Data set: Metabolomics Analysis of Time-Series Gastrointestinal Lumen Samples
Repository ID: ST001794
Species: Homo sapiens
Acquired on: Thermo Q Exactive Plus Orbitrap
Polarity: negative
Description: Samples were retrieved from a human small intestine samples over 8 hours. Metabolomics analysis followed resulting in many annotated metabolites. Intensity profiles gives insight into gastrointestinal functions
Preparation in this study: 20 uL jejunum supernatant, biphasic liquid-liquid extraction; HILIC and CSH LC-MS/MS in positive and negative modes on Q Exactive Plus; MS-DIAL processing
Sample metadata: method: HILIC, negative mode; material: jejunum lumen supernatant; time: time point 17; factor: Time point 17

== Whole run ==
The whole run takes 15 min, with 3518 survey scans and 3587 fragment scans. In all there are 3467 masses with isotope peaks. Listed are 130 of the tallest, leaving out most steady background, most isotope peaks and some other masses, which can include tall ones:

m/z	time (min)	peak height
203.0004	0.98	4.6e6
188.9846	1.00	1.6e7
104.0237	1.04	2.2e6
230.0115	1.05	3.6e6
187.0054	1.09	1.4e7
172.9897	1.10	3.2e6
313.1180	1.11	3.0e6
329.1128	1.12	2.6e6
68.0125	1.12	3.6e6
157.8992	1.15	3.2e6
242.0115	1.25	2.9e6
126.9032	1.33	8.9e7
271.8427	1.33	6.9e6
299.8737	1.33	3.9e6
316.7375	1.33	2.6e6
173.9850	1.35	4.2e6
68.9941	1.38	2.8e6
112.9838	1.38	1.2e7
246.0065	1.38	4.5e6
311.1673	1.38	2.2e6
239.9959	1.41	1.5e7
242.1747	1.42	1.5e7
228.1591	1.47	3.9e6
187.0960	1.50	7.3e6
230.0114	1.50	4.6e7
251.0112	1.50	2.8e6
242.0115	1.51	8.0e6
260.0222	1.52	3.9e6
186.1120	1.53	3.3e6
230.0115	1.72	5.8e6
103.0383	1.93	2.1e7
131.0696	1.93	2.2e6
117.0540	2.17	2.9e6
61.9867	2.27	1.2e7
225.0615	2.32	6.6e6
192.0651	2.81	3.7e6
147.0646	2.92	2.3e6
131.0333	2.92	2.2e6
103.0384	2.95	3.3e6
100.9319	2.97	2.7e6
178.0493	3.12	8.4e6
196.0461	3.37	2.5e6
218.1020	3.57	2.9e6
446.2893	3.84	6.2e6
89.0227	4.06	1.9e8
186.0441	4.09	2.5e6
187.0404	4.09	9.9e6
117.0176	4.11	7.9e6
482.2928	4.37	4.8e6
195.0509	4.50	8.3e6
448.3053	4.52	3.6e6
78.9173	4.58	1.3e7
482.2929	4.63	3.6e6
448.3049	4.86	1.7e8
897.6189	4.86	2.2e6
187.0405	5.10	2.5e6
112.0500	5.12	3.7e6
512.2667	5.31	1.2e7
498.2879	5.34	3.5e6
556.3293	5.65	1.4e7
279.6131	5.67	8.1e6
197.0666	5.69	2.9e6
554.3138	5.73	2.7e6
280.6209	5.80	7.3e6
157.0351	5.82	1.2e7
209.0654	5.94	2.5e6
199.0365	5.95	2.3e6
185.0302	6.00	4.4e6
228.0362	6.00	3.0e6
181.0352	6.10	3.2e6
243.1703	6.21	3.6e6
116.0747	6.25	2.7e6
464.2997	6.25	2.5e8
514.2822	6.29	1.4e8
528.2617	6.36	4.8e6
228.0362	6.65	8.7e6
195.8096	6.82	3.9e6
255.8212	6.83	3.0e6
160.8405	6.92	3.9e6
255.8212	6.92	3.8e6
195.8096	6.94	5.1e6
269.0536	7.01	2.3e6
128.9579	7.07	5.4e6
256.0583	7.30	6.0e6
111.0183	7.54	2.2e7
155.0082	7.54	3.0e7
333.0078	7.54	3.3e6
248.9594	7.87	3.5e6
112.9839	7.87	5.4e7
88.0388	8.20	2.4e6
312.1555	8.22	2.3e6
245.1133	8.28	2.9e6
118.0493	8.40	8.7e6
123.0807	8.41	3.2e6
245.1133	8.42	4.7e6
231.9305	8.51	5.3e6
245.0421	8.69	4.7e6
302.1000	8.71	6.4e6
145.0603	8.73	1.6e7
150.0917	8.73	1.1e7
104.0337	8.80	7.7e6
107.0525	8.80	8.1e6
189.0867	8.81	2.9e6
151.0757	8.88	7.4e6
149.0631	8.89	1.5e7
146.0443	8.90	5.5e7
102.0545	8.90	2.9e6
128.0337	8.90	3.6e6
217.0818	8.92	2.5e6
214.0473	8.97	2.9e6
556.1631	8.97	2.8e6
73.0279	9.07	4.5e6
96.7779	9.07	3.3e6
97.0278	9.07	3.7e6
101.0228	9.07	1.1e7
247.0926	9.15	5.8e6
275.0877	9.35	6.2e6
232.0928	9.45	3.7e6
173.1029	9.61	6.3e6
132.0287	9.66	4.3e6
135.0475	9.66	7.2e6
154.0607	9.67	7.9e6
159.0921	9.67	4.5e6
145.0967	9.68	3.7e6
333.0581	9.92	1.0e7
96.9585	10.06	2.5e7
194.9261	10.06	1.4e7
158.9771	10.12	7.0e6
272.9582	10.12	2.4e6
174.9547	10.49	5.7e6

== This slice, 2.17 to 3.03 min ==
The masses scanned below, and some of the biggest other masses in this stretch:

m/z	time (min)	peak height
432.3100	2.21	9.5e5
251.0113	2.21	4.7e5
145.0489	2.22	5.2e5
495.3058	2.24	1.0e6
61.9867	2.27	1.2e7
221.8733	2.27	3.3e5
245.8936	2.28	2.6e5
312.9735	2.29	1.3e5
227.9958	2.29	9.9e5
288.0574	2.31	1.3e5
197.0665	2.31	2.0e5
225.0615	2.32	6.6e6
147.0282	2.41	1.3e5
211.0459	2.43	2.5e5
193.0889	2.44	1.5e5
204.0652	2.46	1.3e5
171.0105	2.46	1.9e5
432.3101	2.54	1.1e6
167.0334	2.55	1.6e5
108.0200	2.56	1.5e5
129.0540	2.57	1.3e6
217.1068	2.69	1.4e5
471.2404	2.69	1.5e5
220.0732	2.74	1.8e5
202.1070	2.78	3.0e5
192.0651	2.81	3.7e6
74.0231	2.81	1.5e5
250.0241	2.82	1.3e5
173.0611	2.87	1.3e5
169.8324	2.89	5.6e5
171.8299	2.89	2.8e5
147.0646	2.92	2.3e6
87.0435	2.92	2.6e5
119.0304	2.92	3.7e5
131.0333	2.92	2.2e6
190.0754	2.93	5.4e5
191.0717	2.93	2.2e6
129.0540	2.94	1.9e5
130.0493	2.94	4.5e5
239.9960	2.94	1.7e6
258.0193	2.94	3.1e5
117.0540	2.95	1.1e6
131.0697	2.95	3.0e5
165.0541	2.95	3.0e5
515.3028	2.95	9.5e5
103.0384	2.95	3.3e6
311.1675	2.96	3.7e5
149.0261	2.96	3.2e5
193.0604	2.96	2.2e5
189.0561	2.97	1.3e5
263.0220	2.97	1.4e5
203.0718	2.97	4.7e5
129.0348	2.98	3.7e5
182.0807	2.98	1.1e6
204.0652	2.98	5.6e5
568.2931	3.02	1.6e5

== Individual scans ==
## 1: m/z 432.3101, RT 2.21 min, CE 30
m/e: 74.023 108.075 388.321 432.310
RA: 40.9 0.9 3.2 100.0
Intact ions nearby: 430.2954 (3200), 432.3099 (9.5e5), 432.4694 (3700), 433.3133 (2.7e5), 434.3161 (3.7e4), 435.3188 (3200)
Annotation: Likely Glycolithocholic acid, CC(CCC(=O)NCC(=O)O)C1CCC2C3CCC4CC(O)CCC4(C)C3CCC12C (C26H43NO4, [M-H]-). Likely class: Steroids and steroid derivatives.
Ranked candidates for C26H43NO4 [M-H]-: Glycolithocholic acid, CC(CCC(=O)NCC(=O)O)C1CCC2C3CCC4CC(O)CCC4(C)C3CCC12C: 0.74 | none of these: 0.26
Peak assignments: 74.023 = C2H4NO2- glycinate | 388.321 = C25H42NO2- loss of CO2 | 432.310 = precursor

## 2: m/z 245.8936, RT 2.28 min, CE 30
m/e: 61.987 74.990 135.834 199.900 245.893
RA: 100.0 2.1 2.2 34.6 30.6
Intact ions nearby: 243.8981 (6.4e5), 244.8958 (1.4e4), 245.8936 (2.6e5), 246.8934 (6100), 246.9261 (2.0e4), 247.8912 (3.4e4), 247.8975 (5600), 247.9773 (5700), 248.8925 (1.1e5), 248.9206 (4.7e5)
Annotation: Likely inorganic or metal-containing ion.

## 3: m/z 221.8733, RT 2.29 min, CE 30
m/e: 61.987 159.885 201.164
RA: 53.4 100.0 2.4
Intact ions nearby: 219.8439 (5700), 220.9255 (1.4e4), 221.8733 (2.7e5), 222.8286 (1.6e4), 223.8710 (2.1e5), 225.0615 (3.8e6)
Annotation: Likely inorganic or metal-containing ion.

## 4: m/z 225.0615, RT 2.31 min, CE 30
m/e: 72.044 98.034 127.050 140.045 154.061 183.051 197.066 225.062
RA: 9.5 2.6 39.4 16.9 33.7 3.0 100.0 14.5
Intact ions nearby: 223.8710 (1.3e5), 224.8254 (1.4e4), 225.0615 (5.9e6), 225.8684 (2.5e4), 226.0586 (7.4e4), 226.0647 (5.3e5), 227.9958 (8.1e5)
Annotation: The ion is C8H9N4O4-. Likely class: Organonitrogen compounds.
Peak assignments: 72.044 = C3H6NO- loss of C5H3N3O3 | 127.050 = C5H7N2O2- loss of C3H2N2O2 | 140.045 = C5H6N3O2- loss of C3H3NO2 | 154.061 = C6H8N3O2- loss of C2HNO2 | 197.066 = C7H9N4O3- loss of CO | 225.062 = precursor

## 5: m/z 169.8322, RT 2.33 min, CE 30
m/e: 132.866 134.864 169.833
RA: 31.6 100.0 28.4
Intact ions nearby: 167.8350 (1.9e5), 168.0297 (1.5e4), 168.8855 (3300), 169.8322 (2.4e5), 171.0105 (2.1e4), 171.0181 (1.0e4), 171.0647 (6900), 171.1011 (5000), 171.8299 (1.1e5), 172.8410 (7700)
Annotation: Likely inorganic or metal-containing ion. This scan alone may not settle the call.

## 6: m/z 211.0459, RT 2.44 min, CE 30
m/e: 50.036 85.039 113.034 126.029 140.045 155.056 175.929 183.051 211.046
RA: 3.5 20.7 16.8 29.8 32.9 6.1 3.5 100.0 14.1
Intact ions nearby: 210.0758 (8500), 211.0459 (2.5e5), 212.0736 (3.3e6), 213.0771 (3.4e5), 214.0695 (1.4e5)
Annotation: C7H7N4O4-; most likely C7H8N4O4 as [M-H]-. No structure assigned.
Peak assignments: 85.039 = C3H5N2O- loss of C4H2N2O3 | 113.034 = C4H5N2O2- loss of C3H2N2O2 | 126.029 = C4H4N3O2- loss of C3H3NO2 | 140.045 = C5H6N3O2- loss of C2HNO2 | 155.056 = C5H7N4O2- loss of C2O2 | 183.051 = C6H7N4O3- loss of CO | 211.046 = precursor

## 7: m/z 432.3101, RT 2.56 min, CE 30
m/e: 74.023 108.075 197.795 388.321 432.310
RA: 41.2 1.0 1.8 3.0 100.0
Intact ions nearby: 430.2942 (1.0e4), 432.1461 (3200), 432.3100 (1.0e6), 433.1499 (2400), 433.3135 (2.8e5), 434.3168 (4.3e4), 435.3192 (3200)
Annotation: [M-H]- of C26H43NO4; probably Glycolithocholic acid, CC(CCC(=O)NCC(=O)O)C1CCC2C3CCC4CC(O)CCC4(C)C3CCC12C or a near isomer. Likely class: Steroids and steroid derivatives.
Ranked candidates for C26H43NO4 [M-H]-: Glycolithocholic acid, CC(CCC(=O)NCC(=O)O)C1CCC2C3CCC4CC(O)CCC4(C)C3CCC12C: 0.21 | CC(CC(O)C(=O)NCC(=O)O)C1CCC2C3CCC4CCCCC4(C)C3CCC12C: 0.07 | none of these: 0.72
Peak assignments: 74.023 = C2H4NO2- | 388.321 = C25H42NO2- loss of CO2 | 432.310 = precursor

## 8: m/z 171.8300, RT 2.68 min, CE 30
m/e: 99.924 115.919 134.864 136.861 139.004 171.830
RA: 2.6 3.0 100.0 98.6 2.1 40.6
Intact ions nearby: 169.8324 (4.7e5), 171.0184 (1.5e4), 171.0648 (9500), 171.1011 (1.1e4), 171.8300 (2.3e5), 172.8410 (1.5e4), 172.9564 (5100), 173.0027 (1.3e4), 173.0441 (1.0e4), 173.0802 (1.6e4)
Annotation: Likely inorganic or metal-containing ion. This scan alone may not settle the call.

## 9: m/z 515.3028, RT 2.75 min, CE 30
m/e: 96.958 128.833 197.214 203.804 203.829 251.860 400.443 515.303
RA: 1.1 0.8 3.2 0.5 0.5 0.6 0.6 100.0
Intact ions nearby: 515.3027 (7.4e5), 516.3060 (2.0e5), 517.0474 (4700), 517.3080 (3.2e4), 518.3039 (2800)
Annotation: The ion is C27H47O7S-. This scan alone may not settle the call.

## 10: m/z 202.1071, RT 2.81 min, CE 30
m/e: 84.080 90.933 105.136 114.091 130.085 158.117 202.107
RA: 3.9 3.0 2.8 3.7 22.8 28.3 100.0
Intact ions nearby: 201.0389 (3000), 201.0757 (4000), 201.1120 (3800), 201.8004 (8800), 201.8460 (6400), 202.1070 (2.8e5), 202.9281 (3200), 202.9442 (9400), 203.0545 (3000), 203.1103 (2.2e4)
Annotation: C9H16NO4-; most likely C9H17NO4 as [M-H]-. No structure assigned. Likely class: Carboxylic acids and derivatives.
Peak assignments: 84.080 = C5H10N- loss of C4H6O4 | 114.091 = C6H12NO- loss of C3H4O3 | 130.085 = C6H12NO2- loss of C3H4O2 | 158.117 = C8H16NO2- loss of CO2 | 202.107 = precursor

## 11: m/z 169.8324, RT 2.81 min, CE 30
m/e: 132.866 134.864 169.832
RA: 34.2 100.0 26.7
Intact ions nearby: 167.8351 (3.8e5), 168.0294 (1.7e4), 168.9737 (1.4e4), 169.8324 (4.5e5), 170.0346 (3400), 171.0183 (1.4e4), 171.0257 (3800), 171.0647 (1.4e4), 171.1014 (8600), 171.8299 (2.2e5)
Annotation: Likely inorganic or metal-containing ion. This scan alone may not settle the call.

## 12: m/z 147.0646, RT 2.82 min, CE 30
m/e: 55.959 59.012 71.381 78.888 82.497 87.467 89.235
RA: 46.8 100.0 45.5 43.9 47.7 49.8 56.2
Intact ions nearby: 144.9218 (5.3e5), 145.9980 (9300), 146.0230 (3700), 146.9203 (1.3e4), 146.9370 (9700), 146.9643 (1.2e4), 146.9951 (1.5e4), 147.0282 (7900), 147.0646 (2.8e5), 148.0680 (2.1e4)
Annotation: Best ion formula, uncertain: C6H11O4-. Much of the strong signal is not assigned to this ion.

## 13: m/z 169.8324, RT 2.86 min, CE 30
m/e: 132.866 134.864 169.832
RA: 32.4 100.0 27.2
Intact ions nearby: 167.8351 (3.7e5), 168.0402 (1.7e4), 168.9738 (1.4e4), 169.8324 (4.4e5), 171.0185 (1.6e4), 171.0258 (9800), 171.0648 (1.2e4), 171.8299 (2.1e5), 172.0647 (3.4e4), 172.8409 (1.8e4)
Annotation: Likely inorganic or metal-containing ion. This scan alone may not settle the call.

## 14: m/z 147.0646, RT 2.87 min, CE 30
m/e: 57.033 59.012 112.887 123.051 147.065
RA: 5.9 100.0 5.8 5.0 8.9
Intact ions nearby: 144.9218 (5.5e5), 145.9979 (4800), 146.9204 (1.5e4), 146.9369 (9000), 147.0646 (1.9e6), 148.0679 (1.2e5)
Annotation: Best ion formula, uncertain: C6H11O4-.
Ranked candidates for C6H12O4 [M-H]-: Mevalonate, CC(O)(CCO)CC(=O)O: 0.44 | none of these: 0.56
Peak assignments: 57.033 = C3H5O- loss of C3H6O3 | 59.012 = C2H3O2- loss of C4H8O2 | 147.065 = precursor

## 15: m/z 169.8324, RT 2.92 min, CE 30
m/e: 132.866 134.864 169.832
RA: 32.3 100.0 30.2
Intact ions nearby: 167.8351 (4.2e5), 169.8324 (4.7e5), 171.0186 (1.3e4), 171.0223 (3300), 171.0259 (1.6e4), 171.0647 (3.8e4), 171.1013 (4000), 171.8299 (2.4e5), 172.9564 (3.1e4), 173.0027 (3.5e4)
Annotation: Likely inorganic or metal-containing ion. This scan alone may not settle the call.

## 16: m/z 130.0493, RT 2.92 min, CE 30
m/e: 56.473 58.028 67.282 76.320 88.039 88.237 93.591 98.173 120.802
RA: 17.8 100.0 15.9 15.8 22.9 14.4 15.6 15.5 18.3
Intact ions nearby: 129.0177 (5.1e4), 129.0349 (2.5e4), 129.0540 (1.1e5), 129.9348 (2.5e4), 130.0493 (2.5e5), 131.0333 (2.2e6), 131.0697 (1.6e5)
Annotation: Tentatively N-Acetyl-beta-alanine, CC(=O)NCCC(=O)O (C5H9NO3, [M-H]-). Likely class: Carboxylic acids and derivatives.
Ranked candidates for C5H9NO3 [M-H]-: N-Acetyl-beta-alanine, CC(=O)NCCC(=O)O: 0.67 | N-acetylalanine, CC(=O)NC(C)C(=O)O: 0.03 | none of these: 0.30
Peak assignments: 58.028 = C2H4NO- loss of C3H4O2 | 88.039 = C3H6NO2- loss of C2H2O

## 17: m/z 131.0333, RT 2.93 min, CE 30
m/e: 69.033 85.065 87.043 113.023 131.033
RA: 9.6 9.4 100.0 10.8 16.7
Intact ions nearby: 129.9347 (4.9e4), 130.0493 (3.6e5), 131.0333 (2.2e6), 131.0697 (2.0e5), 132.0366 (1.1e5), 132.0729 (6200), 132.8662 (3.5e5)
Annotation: The ion is C5H7O4-.
Peak assignments: 69.033 = C4H5O- loss of CH2O3 | 87.043 = C4H7O2- loss of CO2 | 113.023 = C5H5O3- loss of H2O | 131.033 = precursor

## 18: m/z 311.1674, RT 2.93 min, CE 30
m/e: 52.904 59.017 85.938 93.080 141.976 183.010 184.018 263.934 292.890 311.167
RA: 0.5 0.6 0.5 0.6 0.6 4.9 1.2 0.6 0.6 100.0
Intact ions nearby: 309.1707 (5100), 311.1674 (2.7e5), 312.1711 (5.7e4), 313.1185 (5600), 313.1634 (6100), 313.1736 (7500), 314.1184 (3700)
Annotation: Best ion formula, uncertain: C17H27O3S-. This scan alone may not settle the call.
Peak assignments: 183.010 = C8H7O3S- loss of C9H20 | 311.167 = precursor

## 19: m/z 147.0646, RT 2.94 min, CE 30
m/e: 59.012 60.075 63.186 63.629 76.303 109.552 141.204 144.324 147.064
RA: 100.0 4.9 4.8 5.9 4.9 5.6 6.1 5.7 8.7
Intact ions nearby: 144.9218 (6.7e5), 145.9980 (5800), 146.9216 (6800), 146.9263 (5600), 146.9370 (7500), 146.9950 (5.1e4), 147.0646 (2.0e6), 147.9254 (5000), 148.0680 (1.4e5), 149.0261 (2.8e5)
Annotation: Best ion formula, uncertain: C6H11O4-. This scan alone may not settle the call.
Ranked candidates for C6H12O4 [M-H]-: 3-(dihydroxymethyl)pentanoic acid, CCC(CC(=O)O)C(O)O: 0.08 | 2-hydroperoxy-3,3-dimethylbutanoic acid, CC(C)(C)C(OO)C(=O)O: 0.03 | none of these: 0.89
Peak assignments: 59.012 = C2H3O2- loss of C4H8O2 | 147.064 = precursor

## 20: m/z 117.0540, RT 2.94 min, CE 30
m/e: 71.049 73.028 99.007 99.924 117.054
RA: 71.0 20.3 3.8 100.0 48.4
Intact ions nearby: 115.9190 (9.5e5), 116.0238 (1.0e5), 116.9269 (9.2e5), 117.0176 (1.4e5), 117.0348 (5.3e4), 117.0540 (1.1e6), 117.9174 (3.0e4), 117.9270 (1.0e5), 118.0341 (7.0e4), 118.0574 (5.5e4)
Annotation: The ion is C5H9O3-. The spectrum may be mixed.

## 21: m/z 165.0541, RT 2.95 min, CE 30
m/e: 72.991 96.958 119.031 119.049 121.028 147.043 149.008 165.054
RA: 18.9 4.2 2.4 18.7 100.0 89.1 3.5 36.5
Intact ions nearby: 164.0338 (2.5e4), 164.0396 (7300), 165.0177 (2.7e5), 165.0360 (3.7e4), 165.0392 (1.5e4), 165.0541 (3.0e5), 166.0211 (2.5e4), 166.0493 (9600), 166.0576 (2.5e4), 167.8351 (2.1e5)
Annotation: The ion is C9H9O3-.
Peak assignments: 72.991 = C2HO3- loss of C7H8 | 119.049 = C8H7O- loss of CH2O2 | 121.028 = C7H5O2- loss of C2H4O | 147.043 = C9H7O2- loss of H2O | 165.054 = precursor

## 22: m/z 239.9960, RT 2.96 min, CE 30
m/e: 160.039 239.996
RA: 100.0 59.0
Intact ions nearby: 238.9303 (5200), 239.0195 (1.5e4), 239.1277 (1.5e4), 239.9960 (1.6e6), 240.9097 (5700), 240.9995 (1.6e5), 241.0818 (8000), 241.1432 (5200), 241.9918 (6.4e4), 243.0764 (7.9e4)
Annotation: C9H6NO5S-; most likely C9H7NO5S as [M-H]-. No structure assigned.
Ranked candidates for C9H7NO5S [M-H]-: (2-oxo-1H-quinolin-8-yl) hydrogen sulfate, O=c1ccc2cccc(OS(=O)(=O)O)c2[nH]1: 0.05 | (8-hydroxyquinolin-5-yl) hydrogen sulfate, O=S(=O)(O)Oc1ccc(O)c2ncccc12: 0.03 | O=S(=O)(O)Oc1cncc2cccc(O)c12 (in silico): 0.03 | none of these: 0.89
Peak assignments: 160.039 = C9H6NO2- loss of SO3 | 239.996 = precursor

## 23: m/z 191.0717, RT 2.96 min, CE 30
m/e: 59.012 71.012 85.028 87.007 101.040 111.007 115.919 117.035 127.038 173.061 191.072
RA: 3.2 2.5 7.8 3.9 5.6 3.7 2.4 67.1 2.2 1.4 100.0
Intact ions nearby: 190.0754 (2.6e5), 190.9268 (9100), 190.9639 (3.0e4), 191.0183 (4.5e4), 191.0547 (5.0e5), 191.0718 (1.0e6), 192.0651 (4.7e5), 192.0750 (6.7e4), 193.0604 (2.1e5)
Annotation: Candidate ion formulas, none certain: C11H11O3- 0.88. Top candidate: [M-H]- of C11H12O3. If C11H11O3-: peaks explained: 117.035 C8H5O-, 111.007 C5H3O3-, 101.040 C8H5-, 87.007 C3H3O3-, 85.028 C4H5O2-, 59.012 C2H3O2-.

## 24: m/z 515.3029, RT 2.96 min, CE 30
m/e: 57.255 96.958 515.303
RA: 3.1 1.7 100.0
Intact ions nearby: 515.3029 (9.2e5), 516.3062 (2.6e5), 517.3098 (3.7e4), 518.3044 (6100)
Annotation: The ion is C27H47O7S-. This scan alone may not settle the call.

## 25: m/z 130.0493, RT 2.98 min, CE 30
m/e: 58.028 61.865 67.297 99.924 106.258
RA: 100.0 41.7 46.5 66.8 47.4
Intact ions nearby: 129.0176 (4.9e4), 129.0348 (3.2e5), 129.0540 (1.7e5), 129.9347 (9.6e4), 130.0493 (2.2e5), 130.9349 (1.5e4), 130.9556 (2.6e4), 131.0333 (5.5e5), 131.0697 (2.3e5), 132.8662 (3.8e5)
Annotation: The ion is C5H8NO3-. This scan alone may not settle the call. Much of the strong signal is not assigned to this ion.

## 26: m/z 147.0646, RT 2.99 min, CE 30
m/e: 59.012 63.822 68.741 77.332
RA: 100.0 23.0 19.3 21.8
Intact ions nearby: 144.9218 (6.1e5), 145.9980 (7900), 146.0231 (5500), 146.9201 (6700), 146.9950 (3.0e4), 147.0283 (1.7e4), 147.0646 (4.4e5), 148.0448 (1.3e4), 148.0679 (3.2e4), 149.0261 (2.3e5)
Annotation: Best ion formula, uncertain: C6H11O4-. This scan alone may not settle the call.
Ranked candidates for C6H12O4 [M-H]-: 3-(dihydroxymethyl)pentanoic acid, CCC(CC(=O)O)C(O)O: 0.08 | 2-hydroperoxy-3,3-dimethylbutanoic acid, CC(C)(C)C(OO)C(=O)O: 0.03 | none of these: 0.89
Peak assignments: 59.012 = C2H3O2- loss of C4H8O2

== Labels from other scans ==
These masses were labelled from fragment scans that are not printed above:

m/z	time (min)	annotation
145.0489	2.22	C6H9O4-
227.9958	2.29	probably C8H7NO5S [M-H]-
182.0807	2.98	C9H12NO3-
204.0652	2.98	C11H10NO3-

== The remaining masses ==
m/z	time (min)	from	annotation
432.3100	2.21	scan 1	likely Glycolithocholic acid, C26H43NO4 [M-H]-
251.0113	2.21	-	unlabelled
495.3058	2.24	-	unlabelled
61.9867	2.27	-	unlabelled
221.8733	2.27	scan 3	probably an inorganic or metal-containing ion
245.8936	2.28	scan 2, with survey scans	probably an isotope peak of 243.8981
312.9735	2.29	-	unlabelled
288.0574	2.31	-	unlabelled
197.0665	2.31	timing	probably an in-source fragment of the molecule that gives 225.0615 (C8H9N4O4-)
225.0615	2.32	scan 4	C8H9N4O4-
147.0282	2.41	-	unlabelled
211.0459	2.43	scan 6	probably C7H8N4O4 [M-H]-
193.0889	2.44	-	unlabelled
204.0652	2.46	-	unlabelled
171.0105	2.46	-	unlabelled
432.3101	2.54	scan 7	likely Glycolithocholic acid or an isomer, C26H43NO4 [M-H]-
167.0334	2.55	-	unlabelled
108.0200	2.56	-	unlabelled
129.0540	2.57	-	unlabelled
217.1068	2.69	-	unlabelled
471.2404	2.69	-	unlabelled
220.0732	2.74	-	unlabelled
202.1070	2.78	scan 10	probably C9H17NO4 [M-H]-
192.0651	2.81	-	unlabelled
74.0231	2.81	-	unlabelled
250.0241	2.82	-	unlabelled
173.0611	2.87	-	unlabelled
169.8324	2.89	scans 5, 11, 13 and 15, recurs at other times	probably an inorganic or metal-containing ion (perhaps background, or a peak's tail)
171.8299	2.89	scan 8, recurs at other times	probably an inorganic or metal-containing ion (perhaps background, or a peak's tail)
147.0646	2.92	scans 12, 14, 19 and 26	tentatively C6H11O4- (the spectrum may be mixed)
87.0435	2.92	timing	probably an in-source fragment of the molecule that gives 131.0333 (C5H7O4-)
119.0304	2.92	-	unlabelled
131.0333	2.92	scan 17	C5H7O4-
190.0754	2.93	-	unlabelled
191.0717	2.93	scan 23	unlabelled
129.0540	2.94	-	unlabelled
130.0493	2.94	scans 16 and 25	tentatively N-Acetyl-beta-alanine, C5H9NO3 [M-H]-
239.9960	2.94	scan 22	probably C9H7NO5S [M-H]-
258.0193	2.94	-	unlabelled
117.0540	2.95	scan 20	probably C5H9O3- (the spectrum may be mixed)
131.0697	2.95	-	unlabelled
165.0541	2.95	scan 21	C9H9O3-
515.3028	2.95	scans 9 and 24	probably C27H47O7S-
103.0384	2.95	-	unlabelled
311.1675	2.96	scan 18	tentatively C17H27O3S-
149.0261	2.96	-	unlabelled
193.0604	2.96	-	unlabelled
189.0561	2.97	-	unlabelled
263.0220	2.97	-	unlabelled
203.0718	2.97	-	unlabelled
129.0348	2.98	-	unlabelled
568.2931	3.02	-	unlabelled